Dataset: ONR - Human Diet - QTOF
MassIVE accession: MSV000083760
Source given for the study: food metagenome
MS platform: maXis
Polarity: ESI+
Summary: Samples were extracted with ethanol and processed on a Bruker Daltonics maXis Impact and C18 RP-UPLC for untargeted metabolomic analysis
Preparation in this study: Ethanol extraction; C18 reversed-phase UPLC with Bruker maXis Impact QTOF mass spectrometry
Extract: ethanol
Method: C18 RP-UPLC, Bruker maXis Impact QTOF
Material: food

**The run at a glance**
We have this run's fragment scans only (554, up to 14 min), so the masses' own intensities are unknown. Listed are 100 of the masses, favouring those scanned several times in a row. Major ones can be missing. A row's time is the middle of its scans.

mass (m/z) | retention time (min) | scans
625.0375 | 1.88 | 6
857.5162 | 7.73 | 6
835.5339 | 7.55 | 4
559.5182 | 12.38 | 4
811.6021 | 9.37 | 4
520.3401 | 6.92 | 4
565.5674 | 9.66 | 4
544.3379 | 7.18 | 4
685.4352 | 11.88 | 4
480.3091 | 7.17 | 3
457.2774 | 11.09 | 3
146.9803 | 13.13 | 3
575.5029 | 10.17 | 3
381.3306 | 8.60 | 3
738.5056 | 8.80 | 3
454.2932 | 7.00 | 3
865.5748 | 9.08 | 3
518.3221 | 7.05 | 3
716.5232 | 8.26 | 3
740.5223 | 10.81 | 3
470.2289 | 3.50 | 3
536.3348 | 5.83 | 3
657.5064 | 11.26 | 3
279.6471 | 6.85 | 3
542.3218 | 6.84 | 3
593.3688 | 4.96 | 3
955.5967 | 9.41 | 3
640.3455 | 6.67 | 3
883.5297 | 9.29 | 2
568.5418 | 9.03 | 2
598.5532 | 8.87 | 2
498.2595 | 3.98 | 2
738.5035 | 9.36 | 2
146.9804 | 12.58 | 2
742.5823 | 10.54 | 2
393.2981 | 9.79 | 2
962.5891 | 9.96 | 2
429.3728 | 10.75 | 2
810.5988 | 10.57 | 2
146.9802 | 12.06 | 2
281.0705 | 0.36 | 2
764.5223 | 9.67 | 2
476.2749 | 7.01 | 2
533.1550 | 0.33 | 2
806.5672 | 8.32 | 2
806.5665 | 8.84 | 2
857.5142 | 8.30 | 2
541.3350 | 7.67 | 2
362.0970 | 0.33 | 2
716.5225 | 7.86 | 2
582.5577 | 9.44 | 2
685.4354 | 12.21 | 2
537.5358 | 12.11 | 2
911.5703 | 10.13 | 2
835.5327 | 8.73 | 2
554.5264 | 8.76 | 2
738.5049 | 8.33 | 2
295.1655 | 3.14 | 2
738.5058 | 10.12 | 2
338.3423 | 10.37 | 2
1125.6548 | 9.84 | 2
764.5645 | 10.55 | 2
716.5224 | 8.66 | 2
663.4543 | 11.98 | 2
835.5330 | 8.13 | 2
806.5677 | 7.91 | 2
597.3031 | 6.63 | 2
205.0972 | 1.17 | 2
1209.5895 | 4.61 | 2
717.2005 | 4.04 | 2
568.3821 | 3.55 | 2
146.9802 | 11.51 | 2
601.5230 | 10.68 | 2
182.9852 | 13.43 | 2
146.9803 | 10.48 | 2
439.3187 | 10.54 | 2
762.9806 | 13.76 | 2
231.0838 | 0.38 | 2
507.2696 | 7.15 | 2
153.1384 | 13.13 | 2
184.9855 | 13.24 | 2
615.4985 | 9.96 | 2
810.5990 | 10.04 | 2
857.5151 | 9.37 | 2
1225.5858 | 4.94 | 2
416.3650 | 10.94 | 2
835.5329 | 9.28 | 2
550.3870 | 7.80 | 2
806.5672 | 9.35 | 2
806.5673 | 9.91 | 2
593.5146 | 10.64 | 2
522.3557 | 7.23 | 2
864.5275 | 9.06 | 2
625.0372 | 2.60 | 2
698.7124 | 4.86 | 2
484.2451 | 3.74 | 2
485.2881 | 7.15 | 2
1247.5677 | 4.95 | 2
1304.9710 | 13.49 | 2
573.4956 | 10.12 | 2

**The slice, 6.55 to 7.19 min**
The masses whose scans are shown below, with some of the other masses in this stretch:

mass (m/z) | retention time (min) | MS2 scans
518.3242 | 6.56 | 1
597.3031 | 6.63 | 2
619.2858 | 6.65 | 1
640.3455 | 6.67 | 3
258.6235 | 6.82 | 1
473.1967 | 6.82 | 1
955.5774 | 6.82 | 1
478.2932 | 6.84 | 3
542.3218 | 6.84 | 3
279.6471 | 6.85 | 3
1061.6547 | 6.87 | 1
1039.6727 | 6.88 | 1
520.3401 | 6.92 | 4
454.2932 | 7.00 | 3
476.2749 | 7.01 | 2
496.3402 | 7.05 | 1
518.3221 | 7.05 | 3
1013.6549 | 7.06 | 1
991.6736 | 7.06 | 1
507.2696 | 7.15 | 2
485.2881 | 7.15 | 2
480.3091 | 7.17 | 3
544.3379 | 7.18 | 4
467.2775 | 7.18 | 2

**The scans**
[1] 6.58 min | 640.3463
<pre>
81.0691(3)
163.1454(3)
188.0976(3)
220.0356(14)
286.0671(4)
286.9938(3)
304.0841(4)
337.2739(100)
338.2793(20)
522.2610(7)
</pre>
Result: The ion is C29H55NO12P+. Likely class: Glycerophospholipids.
Peak assignments:
- 220.0356 = C11H8O5+•
- 337.2739 = C21H37O3+
- 522.2610 = C27H41NO7P+

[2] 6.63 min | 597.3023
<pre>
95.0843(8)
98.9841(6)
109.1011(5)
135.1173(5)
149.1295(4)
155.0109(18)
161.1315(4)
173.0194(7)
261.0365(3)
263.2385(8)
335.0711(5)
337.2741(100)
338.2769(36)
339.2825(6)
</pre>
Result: A weak lead: LPI 18:2, C27H49O12P, [M+H]+.
Peak assignments:
- 98.9841 = H4O4P+
- 109.1011 = C8H13+
- 135.1173 = C10H15+
- 155.0109 = C3H8O5P+
- 337.2741 = C21H37O3+

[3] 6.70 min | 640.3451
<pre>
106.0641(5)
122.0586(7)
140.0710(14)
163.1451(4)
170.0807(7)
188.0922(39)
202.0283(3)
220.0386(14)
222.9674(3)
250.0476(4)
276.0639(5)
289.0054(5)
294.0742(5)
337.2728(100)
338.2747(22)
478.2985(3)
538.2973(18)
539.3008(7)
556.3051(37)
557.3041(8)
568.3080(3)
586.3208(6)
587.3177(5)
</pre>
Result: Ion C29H55NO12P+, likely [M+H]+ of C29H54NO12P; structure open. Likely class: Glycerophospholipids.
Possible structures for C29H54NO12P [M+H]+ (probability):
- 0.44 CCCCCC=CCC=CCCCCCCCC(=O)OCC(O)COP(=O)(O)OCCNCC1(O)OCC(O)C(O)C1O
- 0.27 CCCCCC=CCC=CCCCCCCCC(=O)OC(CO)COP(=O)(O)OCCNCC1(O)OCC(O)C(O)C1O
- 0.06 Hexosyl LPE 18:2, CCCCCC=CCC=CCCCCCCCC(=O)OC(CO)COP(=O)(O)OCCNC1OC(CO)C(O)C(O)C1O
- 0.23 none of these
Peak assignments:
- 140.0710 = C7H10NO2+
- 170.0807 = C8H12NO3+
- 188.0922 = C8H14NO4+
- 250.0476 = C8H13NO6P+
- 276.0639 = C10H15NO6P+
- 294.0742 = C10H17NO7P+
- 337.2728 = C21H37O3+
- 538.2973 = C21H49NO12P+
- 556.3051 = C28H47NO8P+
- 587.3177 = C26H52O12P+ loss of C3H3N

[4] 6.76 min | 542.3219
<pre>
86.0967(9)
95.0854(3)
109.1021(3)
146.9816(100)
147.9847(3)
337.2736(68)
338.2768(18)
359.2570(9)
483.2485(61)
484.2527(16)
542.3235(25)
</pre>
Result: Ion C26H50NNaO7P+, likely [M+Na]+ of C26H50NO7P; structure open. Likely class: Glycerophospholipids.
Peak assignments:
- 86.0967 = C5H12N+
- 146.9816 = C2H5NaO4P+
- 337.2736 = C21H37O3+
- 483.2485 = C23H41NaO7P+ loss of C3H9N
- 542.3235 = C26H50NNaO7P+ precursor

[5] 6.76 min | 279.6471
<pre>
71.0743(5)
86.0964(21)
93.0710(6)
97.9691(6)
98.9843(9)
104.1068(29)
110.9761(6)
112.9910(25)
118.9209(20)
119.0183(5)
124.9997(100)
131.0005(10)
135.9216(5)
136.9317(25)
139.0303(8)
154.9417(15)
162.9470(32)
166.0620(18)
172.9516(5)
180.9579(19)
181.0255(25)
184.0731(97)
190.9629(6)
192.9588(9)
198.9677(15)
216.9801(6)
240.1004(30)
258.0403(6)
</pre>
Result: No formula scored well. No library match.

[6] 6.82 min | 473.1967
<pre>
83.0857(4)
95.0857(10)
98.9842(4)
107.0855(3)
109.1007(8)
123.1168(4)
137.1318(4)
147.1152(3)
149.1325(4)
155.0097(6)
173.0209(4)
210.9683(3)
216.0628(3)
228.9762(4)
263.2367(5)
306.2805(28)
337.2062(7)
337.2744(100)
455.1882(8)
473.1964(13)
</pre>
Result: Low-mass fragments fit 109.1007 C8H13+, 95.0857 C7H11+. No formula scored well. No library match.

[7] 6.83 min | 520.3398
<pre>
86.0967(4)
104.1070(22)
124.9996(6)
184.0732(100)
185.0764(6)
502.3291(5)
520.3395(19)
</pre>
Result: Appears at about the same time as scan 4, and the two masses fit one molecule, C26H50NO7P, as [M+Na]+ there and [M+H]+ here. [M+H]+ of LPC 18:2, C26H50NO7P (rule-based lipid annotation).
Peak assignments:
- 86.0967 = C5H12N+
- 104.1070 = C5H14NO+
- 124.9996 = C2H6O4P+
- 184.0732 = C5H15NO4P+
- 502.3291 = C26H49NO6P+ loss of H2O
- 520.3395 = C26H51NO7P+ precursor

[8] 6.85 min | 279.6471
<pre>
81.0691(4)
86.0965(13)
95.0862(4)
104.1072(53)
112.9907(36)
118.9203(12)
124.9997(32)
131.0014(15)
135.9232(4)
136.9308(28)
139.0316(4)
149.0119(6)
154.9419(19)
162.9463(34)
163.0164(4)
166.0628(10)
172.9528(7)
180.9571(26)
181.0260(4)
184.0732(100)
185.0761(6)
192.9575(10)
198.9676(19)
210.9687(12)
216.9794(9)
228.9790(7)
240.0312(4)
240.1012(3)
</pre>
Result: No formula scored well. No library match.

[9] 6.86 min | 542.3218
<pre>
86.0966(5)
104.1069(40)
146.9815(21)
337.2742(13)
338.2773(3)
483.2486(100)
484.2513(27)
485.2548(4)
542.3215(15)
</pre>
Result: Elutes with scan 7, and together they fit one molecule, C26H50NO7P, as [M+H]+ there and [M+Na]+ here. That would make the ion C26H50NNaO7P+.
Peak assignments:
- 86.0966 = C5H12N+
- 104.1069 = C5H14NO+
- 146.9815 = C2H5NaO4P+
- 337.2742 = C21H37O3+
- 483.2486 = C23H41NaO7P+ loss of C3H9N
- 542.3215 = C26H50NNaO7P+ precursor

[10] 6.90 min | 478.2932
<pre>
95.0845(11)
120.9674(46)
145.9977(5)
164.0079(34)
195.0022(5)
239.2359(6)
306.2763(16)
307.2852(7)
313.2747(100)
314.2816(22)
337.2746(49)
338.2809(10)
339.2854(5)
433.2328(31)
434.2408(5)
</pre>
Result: Lipid: LPE 18:2 (C23H44NO7P, [M+H]+).
Peak assignments:
- 95.0845 = C7H11+
- 239.2359 = C16H31O+
- 313.2747 = C19H37O3+
- 337.2746 = C21H37O3+

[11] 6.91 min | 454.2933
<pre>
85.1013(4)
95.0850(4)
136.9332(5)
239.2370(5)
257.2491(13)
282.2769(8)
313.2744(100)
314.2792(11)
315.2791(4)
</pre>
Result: [M+H]+ of LPE 16:0, C21H44NO7P (rule-based lipid annotation).
Peak assignments:
- 85.1013 = C6H13+
- 239.2370 = C16H31O+
- 313.2744 = C19H37O3+

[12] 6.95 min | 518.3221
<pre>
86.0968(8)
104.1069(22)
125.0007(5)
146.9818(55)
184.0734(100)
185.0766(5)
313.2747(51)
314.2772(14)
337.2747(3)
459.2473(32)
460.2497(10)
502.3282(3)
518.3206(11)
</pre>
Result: The ion is C24H50NNaO7P+. Likely class: Glycerophospholipids.
Peak assignments:
- 86.0968 = C5H12N+
- 104.1069 = C5H14NO+
- 146.9818 = C2H5NaO4P+
- 313.2747 = C19H37O3+
- 459.2473 = C21H41NaO7P+ loss of C3H9N
- 518.3206 = C24H50NNaO7P+ precursor

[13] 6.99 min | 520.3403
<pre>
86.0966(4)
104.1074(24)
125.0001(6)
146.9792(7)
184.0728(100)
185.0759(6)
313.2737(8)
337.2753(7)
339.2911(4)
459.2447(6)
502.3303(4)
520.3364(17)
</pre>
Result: This mass peaks at the same time as that of scan 4, and together they fit one molecule, C26H50NO7P, as [M+Na]+ there and [M+H]+ here. A weak lead: LPC 18:2, C26H50NO7P, [M+H]+.
Peak assignments:
- 104.1074 = C5H14NO+
- 125.0001 = C2H6O4P+
- 184.0728 = C5H15NO4P+
- 313.2737 = C19H37O3+
- 520.3364 = C26H51NO7P+ precursor

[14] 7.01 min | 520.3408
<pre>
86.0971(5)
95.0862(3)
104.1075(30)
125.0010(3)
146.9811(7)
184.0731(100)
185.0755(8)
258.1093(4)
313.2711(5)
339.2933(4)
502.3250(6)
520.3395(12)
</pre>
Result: This mass peaks at the same time as that of scan 4, and the two masses fit one molecule, C26H50NO7P, as [M+Na]+ there and [M+H]+ here. A weak lead: LPC 18:2, C26H50NO7P, [M+H]+.
Peak assignments:
- 86.0971 = C5H12N+
- 104.1075 = C5H14NO+
- 184.0731 = C5H15NO4P+
- 520.3395 = C26H51NO7P+ precursor

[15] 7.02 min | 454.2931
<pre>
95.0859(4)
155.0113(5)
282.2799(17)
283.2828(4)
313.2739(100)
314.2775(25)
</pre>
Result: [M+H]+ of LPE 16:0, C21H44NO7P (rule-based lipid annotation).
Peak assignments:
- 155.0113 = C3H8O5P+
- 282.2799 = C18H36NO+
- 313.2739 = C19H37O3+

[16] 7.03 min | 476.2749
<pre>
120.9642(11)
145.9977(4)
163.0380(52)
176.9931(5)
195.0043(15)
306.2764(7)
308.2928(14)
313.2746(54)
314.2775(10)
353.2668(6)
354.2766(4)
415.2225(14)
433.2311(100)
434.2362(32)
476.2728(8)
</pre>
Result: Appears at about the same time as scan 11, and the two masses fit one molecule, C21H44NO7P, as [M+H]+ there and [M+Na]+ here. A weak lead: LPE 16:0, C21H44NO7P, [M+Na]+.
Peak assignments:
- 145.9977 = C2H6NNaO3P+
- 163.0380 = C9H7O3+
- 176.9931 = C3H7NaO5P+
- 306.2764 = C18H37NNaO+
- 308.2928 = C18H39NNaO+
- 313.2746 = C19H37O3+
- 353.2668 = C19H38NaO4+
- 354.2766 = C17H41NO4P+
- 415.2225 = C19H37NaO6P+ loss of C2H7NO
- 433.2311 = C19H39NaO7P+ loss of C2H5N
- 476.2728 = C21H44NNaO7P+ precursor

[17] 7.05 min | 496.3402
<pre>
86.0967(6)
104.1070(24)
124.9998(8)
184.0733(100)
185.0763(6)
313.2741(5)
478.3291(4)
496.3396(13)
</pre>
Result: Level 3: LPC 16:0 | C24H50NO7P | [M+H]+.
Peak assignments:
- 86.0967 = C5H12N+
- 104.1070 = C5H14NO+
- 124.9998 = C2H6O4P+
- 184.0733 = C5H15NO4P+
- 313.2741 = C19H37O3+
- 478.3291 = C24H49NO6P+ loss of H2O
- 496.3396 = C24H51NO7P+ precursor

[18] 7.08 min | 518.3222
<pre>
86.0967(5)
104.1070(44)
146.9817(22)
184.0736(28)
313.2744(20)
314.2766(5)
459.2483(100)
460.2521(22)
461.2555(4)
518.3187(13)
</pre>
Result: Elutes with scan 17, and the two masses fit one molecule, C24H50NO7P, as [M+H]+ there and [M+Na]+ here. Level 3: C24H50NO7P | [M+Na]+ | LPC 16:0 or isomer. (lysophosphatidylcholine).
Peak assignments:
- 86.0967 = C5H12N+
- 104.1070 = C5H14NO+
- 146.9817 = C2H5NaO4P+
- 313.2744 = C19H37O3+
- 459.2483 = C21H41NaO7P+ loss of C3H9N
- 518.3187 = C24H50NNaO7P+ precursor

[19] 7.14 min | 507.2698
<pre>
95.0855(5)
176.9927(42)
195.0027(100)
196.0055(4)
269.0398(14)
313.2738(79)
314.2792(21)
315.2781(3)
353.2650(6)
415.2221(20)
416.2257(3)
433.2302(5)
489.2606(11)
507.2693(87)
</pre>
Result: [M+Na]+ of LPG 16:0, C22H45O9P.
Peak assignments:
- 95.0855 = C7H11+
- 176.9927 = C3H7NaO5P+
- 195.0027 = C3H9NaO6P+
- 269.0398 = C6H15NaO8P+
- 313.2738 = C19H37O3+
- 353.2650 = C19H38NaO4+
- 415.2221 = C19H37NaO6P+ loss of C3H8O3
- 489.2606 = C22H43NaO8P+ loss of H2O
- 507.2693 = C22H45NaO9P+ precursor

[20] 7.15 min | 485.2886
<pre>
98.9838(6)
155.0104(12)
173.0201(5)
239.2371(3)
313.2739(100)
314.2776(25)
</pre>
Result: Elutes with scan 19, and together they fit one molecule, C22H45O9P, as [M+Na]+ there and [M+H]+ here. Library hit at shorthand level: LPG 16:0 | C22H45O9P | [M+H]+. Class: lysophosphatidylglycerol.
Peak assignments:
- 155.0104 = C3H8O5P+
- 173.0201 = C3H10O6P+
- 239.2371 = C16H31O+
- 313.2739 = C19H37O3+

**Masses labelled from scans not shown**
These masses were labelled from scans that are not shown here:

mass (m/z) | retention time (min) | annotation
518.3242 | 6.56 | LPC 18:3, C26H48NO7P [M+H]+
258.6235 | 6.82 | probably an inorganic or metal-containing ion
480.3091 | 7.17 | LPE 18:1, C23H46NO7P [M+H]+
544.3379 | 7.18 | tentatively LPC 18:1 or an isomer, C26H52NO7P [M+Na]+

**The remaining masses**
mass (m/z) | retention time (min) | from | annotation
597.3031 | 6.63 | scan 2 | tentatively LPI 18:2, C27H49O12P [M+H]+
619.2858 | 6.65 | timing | probably [M+Na]+ of the molecule that gives 597.3031 (tentatively LPI 18:2)
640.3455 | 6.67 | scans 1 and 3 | probably C29H54NO12P [M+H]+
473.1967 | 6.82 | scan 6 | unknown
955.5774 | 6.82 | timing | probably [2M+H]+ of the molecule that gives 478.2932 (LPE 18:2)
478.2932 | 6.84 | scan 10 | LPE 18:2, C23H44NO7P [M+H]+
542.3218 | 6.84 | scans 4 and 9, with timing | probably [M+Na]+ of the molecule that gives 520.3401 (LPC 18:2)
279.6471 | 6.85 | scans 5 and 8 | unknown
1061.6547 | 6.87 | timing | probably [2M+Na]+ of the molecule that gives 520.3401 (LPC 18:2)
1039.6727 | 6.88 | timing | probably [2M+H]+ of the molecule that gives 520.3401 (LPC 18:2)
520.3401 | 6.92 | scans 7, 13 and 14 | LPC 18:2, C26H50NO7P [M+H]+
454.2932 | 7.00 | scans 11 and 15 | LPE 16:0, C21H44NO7P [M+H]+
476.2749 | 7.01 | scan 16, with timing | probably [M+Na]+ of the molecule that gives 454.2932 (LPE 16:0)
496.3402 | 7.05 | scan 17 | LPC 16:0, C24H50NO7P [M+H]+
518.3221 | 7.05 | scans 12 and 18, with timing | probably [M+Na]+ of the molecule that gives 496.3402 (LPC 16:0)
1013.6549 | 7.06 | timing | probably [2M+Na]+ of the molecule that gives 496.3402 (LPC 16:0)
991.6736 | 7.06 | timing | probably [2M+H]+ of the molecule that gives 496.3402 (LPC 16:0)
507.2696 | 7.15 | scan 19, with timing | probably [M+Na]+ of the molecule that gives 485.2881 (putatively LPG 16:0)
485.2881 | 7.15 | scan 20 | putatively LPG 16:0, C22H45O9P [M+H]+
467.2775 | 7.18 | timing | probably [M+H-H2O]+ of the molecule that gives 485.2881 (putatively LPG 16:0)

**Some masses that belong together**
- At 6.63 min, 2 masses probably come from one molecule, tentatively LPI 18:2 (C27H49O12P): 597.3031 [M+H]+ and 619.2858 [M+Na]+.
- At 6.84 min, 2 masses probably come from one molecule, LPE 18:2 (C23H44NO7P): 478.2932 [M+H]+ and 955.5774 [2M+H]+.
- At 6.92 min, 4 masses probably come from one molecule, LPC 18:2 (C26H50NO7P): 520.3401 [M+H]+, 542.3218 [M+Na]+, 1039.6727 [2M+H]+ and 1061.6547 [2M+Na]+.
- At 7.00 min, 2 masses probably come from one molecule, LPE 16:0 (C21H44NO7P): 454.2932 [M+H]+ and 476.2749 [M+Na]+.
- At 7.05 min, 4 masses probably come from one molecule, LPC 16:0 (C24H50NO7P): 496.3402 [M+H]+, 518.3221 [M+Na]+, 991.6736 [2M+H]+ and 1013.6549 [2M+Na]+.
- At 7.15 min, 3 masses probably come from one molecule, putatively LPG 16:0 (C22H45O9P): 485.2881 [M+H]+, 507.2696 [M+Na]+ and 467.2775 [M+H-H2O]+.